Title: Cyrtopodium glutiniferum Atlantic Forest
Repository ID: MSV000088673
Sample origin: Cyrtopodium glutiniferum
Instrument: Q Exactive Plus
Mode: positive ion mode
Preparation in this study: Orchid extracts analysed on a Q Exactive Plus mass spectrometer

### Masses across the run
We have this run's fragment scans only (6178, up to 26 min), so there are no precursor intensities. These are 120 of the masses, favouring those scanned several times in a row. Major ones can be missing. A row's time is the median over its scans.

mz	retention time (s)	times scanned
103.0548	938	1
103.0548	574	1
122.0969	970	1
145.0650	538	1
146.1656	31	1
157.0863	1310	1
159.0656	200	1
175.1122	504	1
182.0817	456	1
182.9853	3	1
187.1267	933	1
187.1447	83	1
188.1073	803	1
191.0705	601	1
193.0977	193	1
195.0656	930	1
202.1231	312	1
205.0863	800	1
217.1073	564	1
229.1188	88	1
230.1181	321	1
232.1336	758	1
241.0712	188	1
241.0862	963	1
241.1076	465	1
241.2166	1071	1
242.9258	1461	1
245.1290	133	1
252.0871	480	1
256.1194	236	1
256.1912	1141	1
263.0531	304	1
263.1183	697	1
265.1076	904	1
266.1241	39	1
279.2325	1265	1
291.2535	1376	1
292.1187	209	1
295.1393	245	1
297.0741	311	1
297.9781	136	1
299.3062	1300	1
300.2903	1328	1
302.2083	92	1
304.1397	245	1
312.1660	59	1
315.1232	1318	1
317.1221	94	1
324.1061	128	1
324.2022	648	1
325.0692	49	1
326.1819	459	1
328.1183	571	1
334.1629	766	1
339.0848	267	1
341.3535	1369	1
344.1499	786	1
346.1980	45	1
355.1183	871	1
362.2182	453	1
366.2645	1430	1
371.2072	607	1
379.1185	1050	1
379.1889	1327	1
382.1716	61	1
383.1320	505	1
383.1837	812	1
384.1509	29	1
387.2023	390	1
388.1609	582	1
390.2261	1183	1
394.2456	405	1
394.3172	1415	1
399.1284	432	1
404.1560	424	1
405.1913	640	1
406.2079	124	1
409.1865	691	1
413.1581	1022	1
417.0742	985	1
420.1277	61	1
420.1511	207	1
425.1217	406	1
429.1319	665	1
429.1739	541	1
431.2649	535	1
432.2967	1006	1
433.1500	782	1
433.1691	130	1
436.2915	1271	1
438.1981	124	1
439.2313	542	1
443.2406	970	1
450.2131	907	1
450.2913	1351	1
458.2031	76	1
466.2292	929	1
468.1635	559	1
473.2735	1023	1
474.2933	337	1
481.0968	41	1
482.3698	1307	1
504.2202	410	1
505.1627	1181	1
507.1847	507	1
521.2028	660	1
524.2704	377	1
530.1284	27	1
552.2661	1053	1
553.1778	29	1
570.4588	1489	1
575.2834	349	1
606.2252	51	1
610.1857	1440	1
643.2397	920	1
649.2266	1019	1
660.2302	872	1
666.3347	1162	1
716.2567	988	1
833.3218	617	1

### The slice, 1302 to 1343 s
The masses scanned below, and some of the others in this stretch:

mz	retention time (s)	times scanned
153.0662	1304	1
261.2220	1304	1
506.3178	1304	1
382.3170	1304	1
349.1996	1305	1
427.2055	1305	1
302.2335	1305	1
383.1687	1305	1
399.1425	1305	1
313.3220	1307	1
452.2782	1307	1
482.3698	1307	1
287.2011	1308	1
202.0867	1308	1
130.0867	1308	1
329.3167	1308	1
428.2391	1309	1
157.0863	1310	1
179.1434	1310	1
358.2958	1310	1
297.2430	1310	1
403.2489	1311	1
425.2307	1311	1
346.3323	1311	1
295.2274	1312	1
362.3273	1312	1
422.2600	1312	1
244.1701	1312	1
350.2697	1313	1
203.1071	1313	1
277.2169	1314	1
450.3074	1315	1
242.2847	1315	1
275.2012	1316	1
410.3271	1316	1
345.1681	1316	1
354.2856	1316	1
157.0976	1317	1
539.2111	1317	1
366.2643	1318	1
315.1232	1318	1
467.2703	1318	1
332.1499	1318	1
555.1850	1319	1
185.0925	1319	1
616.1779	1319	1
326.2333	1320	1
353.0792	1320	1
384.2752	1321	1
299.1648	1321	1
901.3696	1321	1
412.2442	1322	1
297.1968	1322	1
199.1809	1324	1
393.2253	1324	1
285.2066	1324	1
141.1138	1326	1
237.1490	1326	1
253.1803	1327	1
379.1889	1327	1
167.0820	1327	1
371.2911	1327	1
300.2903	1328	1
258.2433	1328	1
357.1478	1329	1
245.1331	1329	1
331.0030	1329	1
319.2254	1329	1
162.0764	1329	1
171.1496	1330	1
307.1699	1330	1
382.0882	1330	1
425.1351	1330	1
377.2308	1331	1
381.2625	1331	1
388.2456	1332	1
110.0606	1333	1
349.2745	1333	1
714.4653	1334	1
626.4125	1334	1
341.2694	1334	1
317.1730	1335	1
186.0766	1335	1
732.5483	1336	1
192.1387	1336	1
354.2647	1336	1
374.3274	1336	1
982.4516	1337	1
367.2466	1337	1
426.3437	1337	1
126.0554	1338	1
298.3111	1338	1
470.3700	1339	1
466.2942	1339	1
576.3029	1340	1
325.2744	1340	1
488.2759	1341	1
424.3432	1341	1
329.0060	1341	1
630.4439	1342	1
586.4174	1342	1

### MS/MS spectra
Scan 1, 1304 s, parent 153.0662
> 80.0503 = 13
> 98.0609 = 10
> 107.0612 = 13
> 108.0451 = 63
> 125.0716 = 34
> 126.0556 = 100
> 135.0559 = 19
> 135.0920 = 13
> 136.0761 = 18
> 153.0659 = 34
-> Ion formula C7H9N2O2+; adduct and structure open. Estimated probability 0.99.
Assigned peaks: 80.0503 C5H6N+; 98.0609 C5H8NO+; 107.0612 C6H7N2+; 108.0451 C6H6NO+; 125.0716 C6H9N2O+; 126.0556 C6H8NO2+; 135.0559 C7H7N2O+; 153.0659 C7H9N2O2+ (precursor)

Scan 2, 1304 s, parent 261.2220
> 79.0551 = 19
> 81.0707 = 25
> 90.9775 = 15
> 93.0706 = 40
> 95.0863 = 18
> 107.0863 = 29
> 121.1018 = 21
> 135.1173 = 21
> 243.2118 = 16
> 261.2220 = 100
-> Ion formula C18H29O+; adduct and structure open. Estimated probability 1.00.
Assigned peaks: 79.0551 C6H7+; 81.0707 C6H9+; 93.0706 C7H9+; 95.0863 C7H11+; 107.0863 C8H11+; 121.1018 C9H13+; 135.1173 C10H15+; 243.2118 C18H27+; 261.2220 C18H29O+ (precursor)

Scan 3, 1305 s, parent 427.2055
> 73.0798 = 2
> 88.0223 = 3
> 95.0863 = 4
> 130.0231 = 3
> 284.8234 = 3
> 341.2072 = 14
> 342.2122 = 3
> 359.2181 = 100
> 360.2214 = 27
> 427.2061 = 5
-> Mass differences fit C3H2O3 to 341.2072. Ranked ion formulas (unconfirmed): C24H31N2O3S+, score 0.38. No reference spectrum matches.

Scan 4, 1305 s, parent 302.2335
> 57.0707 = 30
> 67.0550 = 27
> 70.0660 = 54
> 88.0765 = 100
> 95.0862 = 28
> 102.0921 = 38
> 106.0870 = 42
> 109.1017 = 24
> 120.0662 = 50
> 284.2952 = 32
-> Ion formula C16H32NO4+; adduct and structure open. Estimated probability 0.97.
Assigned peaks: 57.0707 C4H9+; 67.0550 C5H7+; 95.0862 C7H11+; 109.1017 C8H13+

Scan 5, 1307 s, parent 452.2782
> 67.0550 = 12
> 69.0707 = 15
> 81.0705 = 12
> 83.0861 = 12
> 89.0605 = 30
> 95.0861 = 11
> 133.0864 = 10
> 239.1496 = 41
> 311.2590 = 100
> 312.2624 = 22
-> Fragments are those of a lysophosphatidylethanolamine. Mass fits LPE 16:1, C21H42NO7P, as [M+H]+.
Assigned peaks: 67.0550 C5H7+; 69.0707 C5H9+; 81.0705 C6H9+; 83.0861 C6H11+; 89.0605 C4H9O2+; 95.0861 C7H11+; 133.0864 C6H13O3+; 311.2590 C19H35O3+

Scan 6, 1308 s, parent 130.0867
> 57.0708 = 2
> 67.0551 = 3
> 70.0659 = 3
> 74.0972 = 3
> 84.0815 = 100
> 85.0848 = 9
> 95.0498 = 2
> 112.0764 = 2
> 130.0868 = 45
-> C6H12NO2+; most likely C6H11NO2 as [M+H]+. No structure assigned. Estimated probability 0.95. Likely class: Carboxylic acids and derivatives.
Chance of each structure for C6H11NO2 [M+H]+: Pipecolic acid, O=C(O)C1CCCCN1, p=30%; none of these, p=70%
Assigned peaks: 84.0815 C5H10N+; 130.0868 C6H12NO2+ (precursor)

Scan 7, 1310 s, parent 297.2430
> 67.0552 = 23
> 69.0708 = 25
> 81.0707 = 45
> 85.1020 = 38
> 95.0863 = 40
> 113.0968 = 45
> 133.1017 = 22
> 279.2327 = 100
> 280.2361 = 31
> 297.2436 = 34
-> Ion formula C18H33O3+; adduct and structure open. Estimated probability 1.00.
Assigned peaks: 67.0552 C5H7+; 69.0708 C5H9+; 81.0707 C6H9+; 85.1020 C6H13+; 95.0863 C7H11+; 113.0968 C7H13O+; 133.1017 C10H13+; 279.2327 C18H31O2+; 297.2436 C18H33O3+ (precursor)

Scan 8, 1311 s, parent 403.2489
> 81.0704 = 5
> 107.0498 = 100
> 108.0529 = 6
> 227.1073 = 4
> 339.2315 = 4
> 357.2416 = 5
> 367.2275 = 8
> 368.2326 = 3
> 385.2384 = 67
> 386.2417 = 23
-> Ion formula C24H35O5+; adduct and structure open. Estimated probability 0.99.
Assigned peaks: 81.0704 C6H9+; 107.0498 C7H7O+; 385.2384 C24H33O4+

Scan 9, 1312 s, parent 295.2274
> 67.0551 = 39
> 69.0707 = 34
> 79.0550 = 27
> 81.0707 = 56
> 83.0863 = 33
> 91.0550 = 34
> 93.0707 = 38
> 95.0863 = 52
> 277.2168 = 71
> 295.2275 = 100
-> Ion formula C18H31O3+; adduct and structure open. Estimated probability 1.00.
Assigned peaks: 67.0551 C5H7+; 69.0707 C5H9+; 79.0550 C6H7+; 81.0707 C6H9+; 83.0863 C6H11+; 91.0550 C7H7+; 93.0707 C7H9+; 95.0863 C7H11+; 277.2168 C18H29O2+; 295.2275 C18H31O3+ (precursor)

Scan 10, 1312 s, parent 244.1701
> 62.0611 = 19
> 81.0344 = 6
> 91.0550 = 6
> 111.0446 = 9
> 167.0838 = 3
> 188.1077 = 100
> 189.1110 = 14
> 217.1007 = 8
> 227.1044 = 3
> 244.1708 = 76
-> Ion formula C16H22NO+; adduct and structure open. Estimated probability 1.00.
Assigned peaks: 62.0611 C2H8NO+; 81.0344 C5H5O+; 91.0550 C7H7+; 188.1077 C12H14NO+; 244.1708 C16H22NO+ (precursor)

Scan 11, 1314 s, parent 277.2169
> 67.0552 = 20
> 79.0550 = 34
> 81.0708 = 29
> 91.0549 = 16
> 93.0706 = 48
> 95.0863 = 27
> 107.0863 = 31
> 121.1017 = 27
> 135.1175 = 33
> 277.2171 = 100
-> Ion formula C18H29O2+; adduct and structure open. Estimated probability 1.00. Likely class: Fatty Acyls.
Assigned peaks: 67.0552 C5H7+; 79.0550 C6H7+; 81.0708 C6H9+; 91.0549 C7H7+; 93.0706 C7H9+; 95.0863 C7H11+; 107.0863 C8H11+; 121.1017 C9H13+; 135.1175 C10H15+; 277.2171 C18H29O2+ (precursor)

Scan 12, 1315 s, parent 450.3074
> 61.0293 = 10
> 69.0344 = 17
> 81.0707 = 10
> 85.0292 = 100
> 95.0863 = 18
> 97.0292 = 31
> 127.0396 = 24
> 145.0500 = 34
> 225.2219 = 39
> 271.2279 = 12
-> C22H44NO8+; most likely C22H40O8 as [M+NH4]+. No structure assigned. Estimated probability 0.95.
Assigned peaks: 61.0293 C2H5O2+; 69.0344 C4H5O+; 81.0707 C6H9+; 85.0292 C4H5O2+; 95.0863 C7H11+; 97.0292 C5H5O2+; 127.0396 C6H7O3+; 145.0500 C6H9O4+; 225.2219 C15H29O+; 271.2279 C16H31O3+

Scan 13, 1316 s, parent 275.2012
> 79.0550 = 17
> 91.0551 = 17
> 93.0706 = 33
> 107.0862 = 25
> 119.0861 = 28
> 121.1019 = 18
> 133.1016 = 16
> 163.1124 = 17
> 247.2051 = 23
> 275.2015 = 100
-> Ion formula C18H27O2+; adduct and structure open. Estimated probability 1.00.
Assigned peaks: 79.0550 C6H7+; 91.0551 C7H7+; 93.0706 C7H9+; 107.0862 C8H11+; 119.0861 C9H11+; 121.1019 C9H13+; 133.1016 C10H13+; 163.1124 C11H15O+; 275.2015 C18H27O2+ (precursor)

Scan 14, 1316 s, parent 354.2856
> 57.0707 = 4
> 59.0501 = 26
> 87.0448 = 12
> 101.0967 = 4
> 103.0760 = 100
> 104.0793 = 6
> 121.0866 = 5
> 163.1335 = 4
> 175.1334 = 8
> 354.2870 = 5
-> C17H40NO6+; most likely C17H36O6 as [M+NH4]+. No structure assigned. Estimated probability 0.95. Likely class: Organooxygen compounds.
Chance of each structure for C17H36O6 [M+NH4]+: CCCCOCCOCCOCOCCOCCOCCCC, p=42%; none of these, p=58%
Assigned peaks: 59.0501 C3H7O+; 87.0448 C4H7O2+; 103.0760 C5H11O2+; 121.0866 C5H13O3+; 163.1335 C8H19O3+; 175.1334 C9H19O3+; 354.2870 C17H40NO6+ (precursor)

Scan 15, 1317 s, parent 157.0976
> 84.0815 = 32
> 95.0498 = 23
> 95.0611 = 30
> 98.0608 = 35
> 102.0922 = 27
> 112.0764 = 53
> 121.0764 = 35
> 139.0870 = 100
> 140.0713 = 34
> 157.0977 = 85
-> Ion formula C7H13N2O2+; adduct and structure open. Estimated probability 0.98.
Assigned peaks: 84.0815 C5H10N+; 95.0498 C6H7O+; 95.0611 C5H7N2+; 98.0608 C5H8NO+; 102.0922 C5H12NO+; 112.0764 C6H10NO+; 121.0764 C7H9N2+; 139.0870 C7H11N2O+; 140.0713 C7H10NO2+; 157.0977 C7H13N2O2+ (precursor)

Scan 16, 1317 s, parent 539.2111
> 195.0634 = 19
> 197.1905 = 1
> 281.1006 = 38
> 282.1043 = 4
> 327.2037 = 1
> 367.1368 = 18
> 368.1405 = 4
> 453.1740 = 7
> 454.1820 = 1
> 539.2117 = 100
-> Ion formula C24H36NaO12+; adduct and structure open. Estimated probability 1.00.
Assigned peaks: 195.0634 C8H12NaO4+; 281.1006 C12H18NaO6+; 539.2117 C24H36NaO12+ (precursor)

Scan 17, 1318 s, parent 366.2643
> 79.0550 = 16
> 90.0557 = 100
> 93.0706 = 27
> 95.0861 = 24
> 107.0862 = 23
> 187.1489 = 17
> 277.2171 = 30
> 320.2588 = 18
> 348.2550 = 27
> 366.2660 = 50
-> Ion formula C21H36NO4+; adduct and structure open. Estimated probability 1.00. Likely class: Carboxylic acids and derivatives.
Assigned peaks: 79.0550 C6H7+; 90.0557 C3H8NO2+; 93.0706 C7H9+; 95.0861 C7H11+; 107.0862 C8H11+; 187.1489 C14H19+; 277.2171 C18H29O2+; 348.2550 C21H34NO3+; 366.2660 C21H36NO4+ (precursor)

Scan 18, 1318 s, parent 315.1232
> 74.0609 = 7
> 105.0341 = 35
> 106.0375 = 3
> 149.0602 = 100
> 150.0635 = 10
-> Likely Diethylene glycol dibenzoate, O=C(OCCOCCOC(=O)c1ccccc1)c1ccccc1 (C18H18O5, [M+H]+). Estimated probability 0.84.
Chance of each structure for C18H18O5 [M+H]+: Diethylene glycol dibenzoate, O=C(OCCOCCOC(=O)c1ccccc1)c1ccccc1, p=84%; none of these, p=16%
Assigned peaks: 105.0341 C7H5O+ benzoyl; 149.0602 C9H9O2+

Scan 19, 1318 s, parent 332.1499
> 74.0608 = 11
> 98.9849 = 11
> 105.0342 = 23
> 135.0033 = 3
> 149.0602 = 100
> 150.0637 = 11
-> Comes out with scan 18, and the two masses fit one molecule, C18H18O5, as [M+H]+ there and [M+NH4]+ here. C18H18O5, seen as [M+NH4]+; assigned to Diethylene glycol dibenzoate, O=C(OCCOCCOC(=O)c1ccccc1)c1ccccc1. Estimated probability 0.96. Likely class: Benzene and substituted derivatives.
Chance of each structure for C18H18O5 [M+NH4]+: Diethylene glycol dibenzoate, O=C(OCCOCCOC(=O)c1ccccc1)c1ccccc1, p=96%; none of these, p=4%
Assigned peaks: 105.0342 C7H5O+ benzoyl; 149.0602 C9H9O2+

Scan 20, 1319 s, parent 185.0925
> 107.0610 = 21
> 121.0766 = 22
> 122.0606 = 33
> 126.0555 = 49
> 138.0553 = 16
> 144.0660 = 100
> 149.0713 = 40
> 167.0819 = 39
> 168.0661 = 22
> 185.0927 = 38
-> Ion formula C8H13N2O3+; adduct and structure open. Estimated probability 0.99.
Assigned peaks: 107.0610 C6H7N2+; 121.0766 C7H9N2+; 122.0606 C7H8NO+; 126.0555 C6H8NO2+; 138.0553 C7H8NO2+; 144.0660 C6H10NO3+; 149.0713 C8H9N2O+; 167.0819 C8H11N2O2+; 168.0661 C8H10NO3+; 185.0927 C8H13N2O3+ (precursor)

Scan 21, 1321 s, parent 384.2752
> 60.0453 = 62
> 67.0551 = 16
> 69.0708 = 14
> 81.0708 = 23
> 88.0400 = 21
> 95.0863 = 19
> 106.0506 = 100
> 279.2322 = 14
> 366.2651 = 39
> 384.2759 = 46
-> C21H38NO5+; most likely C21H37NO5 as [M+H]+. No structure assigned. Estimated probability 0.93. Likely class: Carboxylic acids and derivatives.
Assigned peaks: 60.0453 C2H6NO+; 67.0551 C5H7+; 69.0708 C5H9+; 81.0708 C6H9+; 88.0400 C3H6NO2+; 95.0863 C7H11+; 106.0506 C3H8NO3+; 366.2651 C21H36NO4+; 384.2759 C21H38NO5+ (precursor)

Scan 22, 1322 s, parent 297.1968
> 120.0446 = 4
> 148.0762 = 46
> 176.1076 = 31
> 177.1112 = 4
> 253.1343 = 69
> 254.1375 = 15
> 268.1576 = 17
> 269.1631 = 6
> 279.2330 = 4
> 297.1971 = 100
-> C19H25N2O+; most likely C19H24N2O as [M+H]+. No structure assigned. Estimated probability 1.00. Likely class: Benzene and substituted derivatives.
Assigned peaks: 120.0446 C7H6NO+; 148.0762 C9H10NO+; 176.1076 C11H14NO+; 253.1343 C16H17N2O+; 268.1576 C17H20N2O+•; 297.1971 C19H25N2O+ (precursor)

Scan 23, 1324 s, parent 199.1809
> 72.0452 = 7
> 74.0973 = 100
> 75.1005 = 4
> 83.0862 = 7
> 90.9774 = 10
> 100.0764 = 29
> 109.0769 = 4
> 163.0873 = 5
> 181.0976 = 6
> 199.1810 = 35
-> C11H23N2O+; most likely C11H22N2O as [M+H]+. No structure assigned. Estimated probability 0.97. Likely class: Organic carbonic acids and derivatives.
Chance of each structure for C11H22N2O [M+H]+: 3-cyclohexyl-1,1-diethylurea, CCN(CC)C(=O)NC1CCCCC1, p=17%; 3-(cyclopentylmethyl)-1,1-diethylurea, CCN(CC)C(=O)NCC1CCCC1, p=5%; none of these, p=78%
Assigned peaks: 72.0452 C3H6NO+; 74.0973 C4H12N+; 83.0862 C6H11+; 100.0764 C5H10NO+; 199.1810 C11H23N2O+ (precursor)

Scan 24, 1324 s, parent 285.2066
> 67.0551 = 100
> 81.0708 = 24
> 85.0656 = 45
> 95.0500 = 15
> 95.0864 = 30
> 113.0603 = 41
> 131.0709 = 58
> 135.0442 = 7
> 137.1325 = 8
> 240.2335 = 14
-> Ion formula C16H29O4+; adduct and structure open. Estimated probability 1.00.
Assigned peaks: 67.0551 C5H7+; 81.0708 C6H9+; 85.0656 C5H9O+; 95.0500 C6H7O+; 95.0864 C7H11+; 113.0603 C6H9O2+; 131.0709 C6H11O3+; 135.0442 C8H7O2+; 137.1325 C10H17+

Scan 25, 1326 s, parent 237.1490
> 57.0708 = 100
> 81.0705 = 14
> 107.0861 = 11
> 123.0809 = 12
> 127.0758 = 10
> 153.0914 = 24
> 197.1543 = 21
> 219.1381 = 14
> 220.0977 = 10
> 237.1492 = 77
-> Ion formula C14H21O3+; adduct and structure open. Estimated probability 0.99.
Assigned peaks: 57.0708 C4H9+; 81.0705 C6H9+; 107.0861 C8H11+; 123.0809 C8H11O+; 127.0758 C7H11O2+; 153.0914 C9H13O2+; 237.1492 C14H21O3+ (precursor)

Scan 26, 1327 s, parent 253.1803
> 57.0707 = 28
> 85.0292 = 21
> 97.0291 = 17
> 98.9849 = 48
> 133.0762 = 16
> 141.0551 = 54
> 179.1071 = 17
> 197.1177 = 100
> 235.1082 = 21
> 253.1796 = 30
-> C15H25O3+; most likely C15H24O3 as [M+H]+. No structure assigned. Estimated probability 0.95.
Assigned peaks: 57.0707 C4H9+; 85.0292 C4H5O2+; 97.0291 C5H5O2+; 141.0551 C7H9O3+; 179.1071 C11H15O2+; 197.1177 C11H17O3+; 253.1796 C15H25O3+ (precursor)

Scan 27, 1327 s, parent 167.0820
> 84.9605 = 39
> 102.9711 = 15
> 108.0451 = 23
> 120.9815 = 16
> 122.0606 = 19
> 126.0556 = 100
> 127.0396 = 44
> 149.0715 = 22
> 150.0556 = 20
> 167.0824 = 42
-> Ion formula C8H11N2O2+; adduct and structure open. Estimated probability 1.00.
Assigned peaks: 108.0451 C6H6NO+; 122.0606 C7H8NO+; 126.0556 C6H8NO2+; 149.0715 C8H9N2O+; 150.0556 C8H8NO2+; 167.0824 C8H11N2O2+ (precursor)

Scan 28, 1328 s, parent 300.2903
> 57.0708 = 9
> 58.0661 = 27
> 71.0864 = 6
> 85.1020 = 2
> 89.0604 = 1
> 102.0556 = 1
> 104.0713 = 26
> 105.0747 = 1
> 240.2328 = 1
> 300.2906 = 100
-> Ion formula C18H38NO2+; adduct and structure open. Estimated probability 1.00.
Chance of each structure: laurcetium, CCCCCCCCCCCC[N+](C)(C)CC(=O)OCC as [M]+, p=6%; carboxymethyl-dimethyl-tetradecylazanium, CCCCCCCCCCCCCC[N+](C)(C)CC(=O)O as [M+H]+, p=4%; none of these, p=90%
Assigned peaks: 57.0708 C4H9+; 58.0661 C3H8N+; 71.0864 C5H11+; 85.1020 C6H13+; 104.0713 C4H10NO2+; 300.2906 C18H38NO2+ (precursor)

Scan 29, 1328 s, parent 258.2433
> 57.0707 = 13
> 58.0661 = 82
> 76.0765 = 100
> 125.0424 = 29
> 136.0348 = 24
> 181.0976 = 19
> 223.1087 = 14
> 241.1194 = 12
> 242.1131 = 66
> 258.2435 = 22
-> C15H32NO2+; most likely C15H31NO2 as [M+H]+. No structure assigned. Estimated probability 0.99. Likely class: Fatty Acyls.
Chance of each structure for C15H31NO2 [M+H]+: Lauric isopropanolamide, CCCCCCCCCCCC(=O)NCC(C)O, p=10%; none of these, p=90%
Assigned peaks: 57.0707 C4H9+; 58.0661 C3H8N+; 76.0765 C3H10NO+; 258.2435 C15H32NO2+ (precursor)

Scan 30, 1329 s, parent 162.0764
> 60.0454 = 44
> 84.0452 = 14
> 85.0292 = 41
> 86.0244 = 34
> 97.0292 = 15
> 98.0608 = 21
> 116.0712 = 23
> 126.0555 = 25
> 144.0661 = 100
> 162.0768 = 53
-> Ion formula C6H12NO4+; adduct and structure open. Estimated probability 1.00.
Chance of each structure: 2-amino-3,4,5,6-tetrahydroxyhexanal, NC(C=O)C(O)C(O)C(O)CO as [M+H-H2O]+, p=11%; Glucosamine, NC1C(O)OC(CO)C(O)C1O as [M+H-H2O]+, p=5%; 3-amino-2,3-dideoxy-scyllo-inosose, NC1CC(=O)C(O)C(O)C1O as [M+H]+, p=3%; none of these, p=81%
Assigned peaks: 60.0454 C2H6NO+; 84.0452 C4H6NO+; 85.0292 C4H5O2+; 86.0244 C3H4NO2+; 97.0292 C5H5O2+; 98.0608 C5H8NO+; 116.0712 C5H10NO2+; 126.0555 C6H8NO2+; 144.0661 C6H10NO3+; 162.0768 C6H12NO4+ (precursor)

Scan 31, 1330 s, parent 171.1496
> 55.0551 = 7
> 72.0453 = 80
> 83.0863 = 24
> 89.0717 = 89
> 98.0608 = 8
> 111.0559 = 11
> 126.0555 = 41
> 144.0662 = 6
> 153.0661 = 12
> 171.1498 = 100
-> C9H19N2O+; most likely C9H18N2O as [M+H]+. No structure assigned. Estimated probability 0.95.
Chance of each structure for C9H18N2O [M+H]+: 3-Cyclohexyl-1,1-dimethylurea, CN(C)C(=O)NC1CCCCC1, p=20%; none of these, p=80%
Assigned peaks: 55.0551 C4H7+; 72.0453 C3H6NO+; 83.0863 C6H11+; 89.0717 C3H9N2O+; 98.0608 C5H8NO+; 171.1498 C9H19N2O+ (precursor)

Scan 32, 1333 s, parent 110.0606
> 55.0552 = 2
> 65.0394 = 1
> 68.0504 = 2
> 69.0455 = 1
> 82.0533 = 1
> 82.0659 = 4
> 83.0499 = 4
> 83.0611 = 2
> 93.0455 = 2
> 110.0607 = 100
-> Ion formula C6H8NO+; adduct and structure open. Estimated probability 0.95.
Assigned peaks: 55.0552 C4H7+; 65.0394 C5H5+; 68.0504 C4H6N+; 82.0659 C5H8N+; 83.0499 C5H7O+; 110.0607 C6H8NO+ (precursor)

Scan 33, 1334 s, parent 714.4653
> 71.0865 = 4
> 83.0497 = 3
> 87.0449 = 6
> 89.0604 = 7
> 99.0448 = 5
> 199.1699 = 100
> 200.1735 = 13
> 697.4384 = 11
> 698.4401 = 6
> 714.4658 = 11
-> C34H68NO14+; most likely C34H64O14 as [M+NH4]+. No structure assigned. Estimated probability 0.93.
Assigned peaks: 87.0449 C4H7O2+; 89.0604 C4H9O2+; 99.0448 C5H7O2+; 199.1699 C12H23O2+; 714.4658 C34H68NO14+ (precursor)

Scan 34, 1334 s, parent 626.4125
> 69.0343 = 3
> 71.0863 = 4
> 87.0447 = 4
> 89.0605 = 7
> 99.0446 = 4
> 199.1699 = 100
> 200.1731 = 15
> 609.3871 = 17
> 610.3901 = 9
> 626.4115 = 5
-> C30H60NO12+; most likely C30H56O12 as [M+NH4]+. No structure assigned. Estimated probability 0.97.
Assigned peaks: 71.0863 C5H11+; 89.0605 C4H9O2+; 199.1699 C12H23O2+; 609.3871 C30H57O12+; 626.4115 C30H60NO12+ (precursor)

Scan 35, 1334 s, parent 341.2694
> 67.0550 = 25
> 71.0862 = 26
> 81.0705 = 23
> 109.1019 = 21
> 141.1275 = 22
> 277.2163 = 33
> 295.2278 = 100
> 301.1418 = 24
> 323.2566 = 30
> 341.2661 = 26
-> C20H37O4+; most likely C20H36O4 as [M+H]+. No structure assigned. Estimated probability 0.92.
Assigned peaks: 67.0550 C5H7+; 71.0862 C5H11+; 81.0705 C6H9+; 109.1019 C8H13+; 141.1275 C9H17O+; 295.2278 C18H31O3+

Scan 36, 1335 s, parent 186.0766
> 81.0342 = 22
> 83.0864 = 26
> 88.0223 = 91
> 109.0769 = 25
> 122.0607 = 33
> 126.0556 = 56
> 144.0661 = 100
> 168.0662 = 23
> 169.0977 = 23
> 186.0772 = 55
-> Ion formula C8H12NO4+; adduct and structure open. Estimated probability 1.00.
Chance of each structure: N-Acetyl-D-Mannosamine, CC(=O)NC(C=O)C(O)C(O)C(O)CO as [M+H-2H2O]+, p=22%; 2-Acetamidoglucal, CC(=O)NC1=COC(CO)C(O)C1O as [M+H-H2O]+, p=6%; CC(=O)NC1C2OCC(O2)C(O)C1O as [M+H-H2O]+, p=4%; none of these, p=68%
Assigned peaks: 81.0342 C5H5O+; 83.0864 C6H11+; 122.0607 C7H8NO+; 126.0556 C6H8NO2+; 144.0661 C6H10NO3+; 168.0662 C8H10NO3+; 186.0772 C8H12NO4+ (precursor)

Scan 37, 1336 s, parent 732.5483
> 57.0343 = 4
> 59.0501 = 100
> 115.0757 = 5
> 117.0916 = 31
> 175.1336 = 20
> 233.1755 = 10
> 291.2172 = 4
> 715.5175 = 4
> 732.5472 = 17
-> C36H74O13, seen as [M+NH4]+; assigned to PPG (12), CC(O)COC(C)COC(C)COC(C)COC(C)COC(C)COC(C)COC(C)COC(C)COC(C)COC(C)COC(C)CO. Estimated probability 0.94. Likely class: Organooxygen compounds.
Chance of each structure for C36H74O13 [M+NH4]+: PPG (12), CC(O)COC(C)COC(C)COC(C)COC(C)COC(C)COC(C)COC(C)COC(C)COC(C)COC(C)COC(C)CO, p=94%; none of these, p=6%
Assigned peaks: 57.0343 C3H5O+; 59.0501 C3H7O+; 115.0757 C6H11O2+; 117.0916 C6H13O2+; 175.1336 C9H19O3+; 233.1755 C12H25O4+; 291.2172 C15H31O5+; 732.5472 C36H78NO13+ (precursor)

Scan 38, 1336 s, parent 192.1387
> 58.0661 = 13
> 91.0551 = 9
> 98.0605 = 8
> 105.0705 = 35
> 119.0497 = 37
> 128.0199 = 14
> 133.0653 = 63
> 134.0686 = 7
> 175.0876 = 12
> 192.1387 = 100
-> Ion formula C12H18NO+; adduct and structure open. Estimated probability 0.99.
Assigned peaks: 58.0661 C3H8N+; 91.0551 C7H7+; 98.0605 C5H8NO+; 105.0705 C8H9+; 119.0497 C8H7O+; 133.0653 C9H9O+; 192.1387 C12H18NO+ (precursor)

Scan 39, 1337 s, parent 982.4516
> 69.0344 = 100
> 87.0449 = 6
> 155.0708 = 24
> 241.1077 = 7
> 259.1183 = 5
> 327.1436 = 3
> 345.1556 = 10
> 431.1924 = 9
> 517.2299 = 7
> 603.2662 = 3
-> C44H72NO23+; most likely C44H68O23 as [M+NH4]+. No structure assigned. Estimated probability 0.91.
Chance of each structure for C44H68O23 [M+NH4]+: CC(O)CC(=O)OC(C)CC(=O)OC(C)CC(=O)OC(C)CC(=O)OC(C)CC(=O)OC(C)CC(=O)OC(C)CC(=O)OC(C)CC(=O)OC(C)CC(=O)OC(C)CC(=O)OC(C)CC(=O)O (in silico), p=19%; none of these, p=81%
Assigned peaks: 69.0344 C4H5O+; 87.0449 C4H7O2+; 155.0708 C8H11O3+; 241.1077 C12H17O5+; 259.1183 C12H19O6+; 345.1556 C16H25O8+; 431.1924 C20H31O10+; 517.2299 C24H37O12+

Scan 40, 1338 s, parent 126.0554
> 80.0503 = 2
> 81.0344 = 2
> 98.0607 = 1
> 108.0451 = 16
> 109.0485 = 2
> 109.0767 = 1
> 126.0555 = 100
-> Ion formula C6H8NO2+; adduct and structure open. May be an in-source fragment. Estimated probability 1.00.
Assigned peaks: 80.0503 C5H6N+; 81.0344 C5H5O+; 98.0607 C5H8NO+; 108.0451 C6H6NO+; 126.0555 C6H8NO2+ (precursor)

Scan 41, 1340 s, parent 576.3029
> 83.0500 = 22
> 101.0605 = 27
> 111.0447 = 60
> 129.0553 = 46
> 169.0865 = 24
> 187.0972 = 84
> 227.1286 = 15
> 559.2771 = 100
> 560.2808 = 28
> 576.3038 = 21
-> C27H46NO12+; most likely C27H42O12 as [M+NH4]+. No structure assigned. Estimated probability 0.90.
Assigned peaks: 83.0500 C5H7O+; 101.0605 C5H9O2+; 111.0447 C6H7O2+; 129.0553 C6H9O3+; 169.0865 C9H13O3+; 187.0972 C9H15O4+; 227.1286 C12H19O4+; 559.2771 C27H43O12+; 576.3038 C27H46NO12+ (precursor)

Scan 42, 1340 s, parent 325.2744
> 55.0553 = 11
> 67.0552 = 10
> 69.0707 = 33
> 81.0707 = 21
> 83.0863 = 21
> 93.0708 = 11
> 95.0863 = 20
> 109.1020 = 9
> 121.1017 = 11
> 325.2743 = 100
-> Ion formula C20H37O3+; adduct and structure open. Estimated probability 1.00. Likely class: Glycerolipids.
Assigned peaks: 55.0553 C4H7+; 67.0552 C5H7+; 69.0707 C5H9+; 81.0707 C6H9+; 83.0863 C6H11+; 93.0708 C7H9+; 95.0863 C7H11+; 109.1020 C8H13+; 121.1017 C9H13+; 325.2743 C20H37O3+ (precursor)

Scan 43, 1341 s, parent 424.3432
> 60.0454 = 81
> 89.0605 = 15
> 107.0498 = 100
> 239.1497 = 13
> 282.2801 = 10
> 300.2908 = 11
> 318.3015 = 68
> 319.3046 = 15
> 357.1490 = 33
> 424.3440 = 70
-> Ion formula C25H46NO4+; adduct and structure open. Estimated probability 1.00.
Assigned peaks: 60.0454 C2H6NO+; 107.0498 C7H7O+; 282.2801 C18H36NO+; 300.2908 C18H38NO2+; 318.3015 C18H40NO3+; 424.3440 C25H46NO4+ (precursor)

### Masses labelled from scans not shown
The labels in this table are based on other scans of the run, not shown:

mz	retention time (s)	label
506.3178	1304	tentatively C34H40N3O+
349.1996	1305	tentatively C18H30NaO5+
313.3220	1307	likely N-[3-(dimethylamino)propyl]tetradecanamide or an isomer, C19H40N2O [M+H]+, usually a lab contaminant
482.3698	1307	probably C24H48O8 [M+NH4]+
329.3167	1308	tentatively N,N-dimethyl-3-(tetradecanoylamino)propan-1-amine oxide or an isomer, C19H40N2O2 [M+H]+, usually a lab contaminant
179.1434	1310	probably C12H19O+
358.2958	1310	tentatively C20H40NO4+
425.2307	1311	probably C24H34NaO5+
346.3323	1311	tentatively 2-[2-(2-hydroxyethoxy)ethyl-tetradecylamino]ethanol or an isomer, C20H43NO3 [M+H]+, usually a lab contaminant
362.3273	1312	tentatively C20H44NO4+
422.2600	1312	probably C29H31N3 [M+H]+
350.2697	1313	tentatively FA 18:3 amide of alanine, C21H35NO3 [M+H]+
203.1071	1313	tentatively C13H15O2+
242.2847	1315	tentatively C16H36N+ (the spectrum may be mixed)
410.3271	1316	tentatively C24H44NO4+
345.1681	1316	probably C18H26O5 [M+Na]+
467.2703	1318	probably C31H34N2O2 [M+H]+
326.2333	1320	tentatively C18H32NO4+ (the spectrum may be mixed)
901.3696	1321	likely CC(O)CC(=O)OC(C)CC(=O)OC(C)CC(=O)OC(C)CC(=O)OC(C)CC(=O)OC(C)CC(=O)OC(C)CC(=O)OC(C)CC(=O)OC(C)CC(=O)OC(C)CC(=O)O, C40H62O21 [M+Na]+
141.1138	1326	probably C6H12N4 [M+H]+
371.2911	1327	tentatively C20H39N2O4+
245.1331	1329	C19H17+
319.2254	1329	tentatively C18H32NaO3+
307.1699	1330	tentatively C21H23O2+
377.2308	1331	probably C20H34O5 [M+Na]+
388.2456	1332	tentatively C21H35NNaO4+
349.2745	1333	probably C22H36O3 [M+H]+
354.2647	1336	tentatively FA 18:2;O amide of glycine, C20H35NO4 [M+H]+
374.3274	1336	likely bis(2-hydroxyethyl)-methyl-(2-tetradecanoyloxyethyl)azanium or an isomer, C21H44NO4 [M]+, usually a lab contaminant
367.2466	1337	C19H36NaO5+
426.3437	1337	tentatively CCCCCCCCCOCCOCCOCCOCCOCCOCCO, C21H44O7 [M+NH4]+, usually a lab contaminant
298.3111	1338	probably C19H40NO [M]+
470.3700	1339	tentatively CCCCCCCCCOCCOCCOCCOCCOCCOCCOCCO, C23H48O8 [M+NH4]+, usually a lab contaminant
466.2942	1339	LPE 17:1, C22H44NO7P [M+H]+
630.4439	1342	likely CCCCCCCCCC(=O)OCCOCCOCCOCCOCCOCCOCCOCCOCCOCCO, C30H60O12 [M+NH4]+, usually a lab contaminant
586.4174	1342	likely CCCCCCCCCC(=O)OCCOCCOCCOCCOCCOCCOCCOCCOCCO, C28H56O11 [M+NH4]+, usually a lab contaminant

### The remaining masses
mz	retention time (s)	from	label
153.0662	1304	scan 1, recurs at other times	C7H9N2O2+ (perhaps background, or a peak's tail)
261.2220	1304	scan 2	C18H29O+
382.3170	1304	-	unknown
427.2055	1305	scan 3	unknown
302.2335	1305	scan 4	C16H32NO4+
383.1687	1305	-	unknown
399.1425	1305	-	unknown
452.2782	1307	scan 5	LPE 16:1, C21H42NO7P [M+H]+
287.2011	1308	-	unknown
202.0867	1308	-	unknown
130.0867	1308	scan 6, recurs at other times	probably C6H11NO2 [M+H]+ (perhaps background, or a peak's tail)
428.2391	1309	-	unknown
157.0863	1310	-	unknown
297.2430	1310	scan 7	C18H33O3+
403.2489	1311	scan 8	C24H35O5+
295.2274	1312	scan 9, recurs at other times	C18H31O3+ (perhaps background, or a peak's tail)
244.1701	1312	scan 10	C16H22NO+
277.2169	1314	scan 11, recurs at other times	C18H29O2+ (perhaps background, or a peak's tail)
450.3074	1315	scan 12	probably C22H40O8 [M+NH4]+
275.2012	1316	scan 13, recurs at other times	C18H27O2+ (perhaps background, or a peak's tail)
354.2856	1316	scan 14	probably C17H36O6 [M+NH4]+
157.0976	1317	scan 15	C7H13N2O2+
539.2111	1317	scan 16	C24H36NaO12+
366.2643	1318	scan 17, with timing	probably [M+H-H2O]+ of the molecule that gives 384.2752 (C21H37NO5)
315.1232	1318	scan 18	likely Diethylene glycol dibenzoate, C18H18O5 [M+H]+, usually a lab contaminant
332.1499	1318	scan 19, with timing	probably [M+NH4]+ of the molecule that gives 315.1232 (likely Diethylene glycol dibenzoate), usually a lab contaminant
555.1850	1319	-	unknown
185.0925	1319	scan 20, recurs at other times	C8H13N2O3+ (perhaps background, or a peak's tail)
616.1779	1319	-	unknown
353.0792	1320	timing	probably [M+K]+ of the molecule that gives 315.1232 (likely Diethylene glycol dibenzoate), usually a lab contaminant
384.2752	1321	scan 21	probably C21H37NO5 [M+H]+
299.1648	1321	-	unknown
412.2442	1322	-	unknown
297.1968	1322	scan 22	probably C19H24N2O [M+H]+
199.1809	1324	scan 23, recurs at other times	probably C11H22N2O [M+H]+ (perhaps background, or a peak's tail)
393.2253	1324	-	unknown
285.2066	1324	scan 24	C16H29O4+
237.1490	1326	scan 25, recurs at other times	C14H21O3+ (perhaps background, or a peak's tail)
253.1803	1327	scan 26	probably C15H24O3 [M+H]+
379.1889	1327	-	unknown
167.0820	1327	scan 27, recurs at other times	C8H11N2O2+ (perhaps background, or a peak's tail)
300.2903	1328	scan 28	C18H38NO2+
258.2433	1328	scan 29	probably C15H31NO2 [M+H]+
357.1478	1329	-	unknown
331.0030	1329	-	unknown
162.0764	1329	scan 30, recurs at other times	C6H12NO4+ (perhaps background, or a peak's tail)
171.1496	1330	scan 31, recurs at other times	probably C9H18N2O [M+H]+ (perhaps background, or a peak's tail)
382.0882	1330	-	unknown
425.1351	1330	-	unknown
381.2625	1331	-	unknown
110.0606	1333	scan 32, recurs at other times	C6H8NO+ (perhaps background, or a peak's tail)
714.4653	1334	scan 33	probably C34H64O14 [M+NH4]+
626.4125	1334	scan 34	probably C30H56O12 [M+NH4]+
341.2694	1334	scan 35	probably C20H36O4 [M+H]+
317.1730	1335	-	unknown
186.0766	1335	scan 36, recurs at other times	C8H12NO4+ (perhaps background, or a peak's tail)
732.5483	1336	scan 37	PPG (12), C36H74O13 [M+NH4]+, usually a lab contaminant
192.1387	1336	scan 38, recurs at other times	C12H18NO+ (perhaps background, or a peak's tail)
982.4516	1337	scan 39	probably C44H68O23 [M+NH4]+
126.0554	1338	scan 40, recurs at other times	C6H8NO2+ (perhaps background, or a peak's tail)
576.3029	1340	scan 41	probably C27H42O12 [M+NH4]+
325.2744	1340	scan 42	C20H37O3+
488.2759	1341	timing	probably [M+Na]+ of the molecule that gives 466.2942 (LPE 17:1)
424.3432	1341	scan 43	C25H46NO4+
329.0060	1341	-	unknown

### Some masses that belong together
- At 1318 s, 3 masses probably come from one molecule, likely Diethylene glycol dibenzoate (C18H18O5), usually a lab contaminant: 315.1232 [M+H]+, 332.1499 [M+NH4]+ and 353.0792 [M+K]+.
- At 1321 s, 2 masses probably come from one molecule, C21H37NO5: 384.2752 [M+H]+ and 366.2643 [M+H-H2O]+.
- At 1339 s, 2 masses probably come from one molecule, LPE 17:1 (C22H44NO7P): 466.2942 [M+H]+ and 488.2759 [M+Na]+.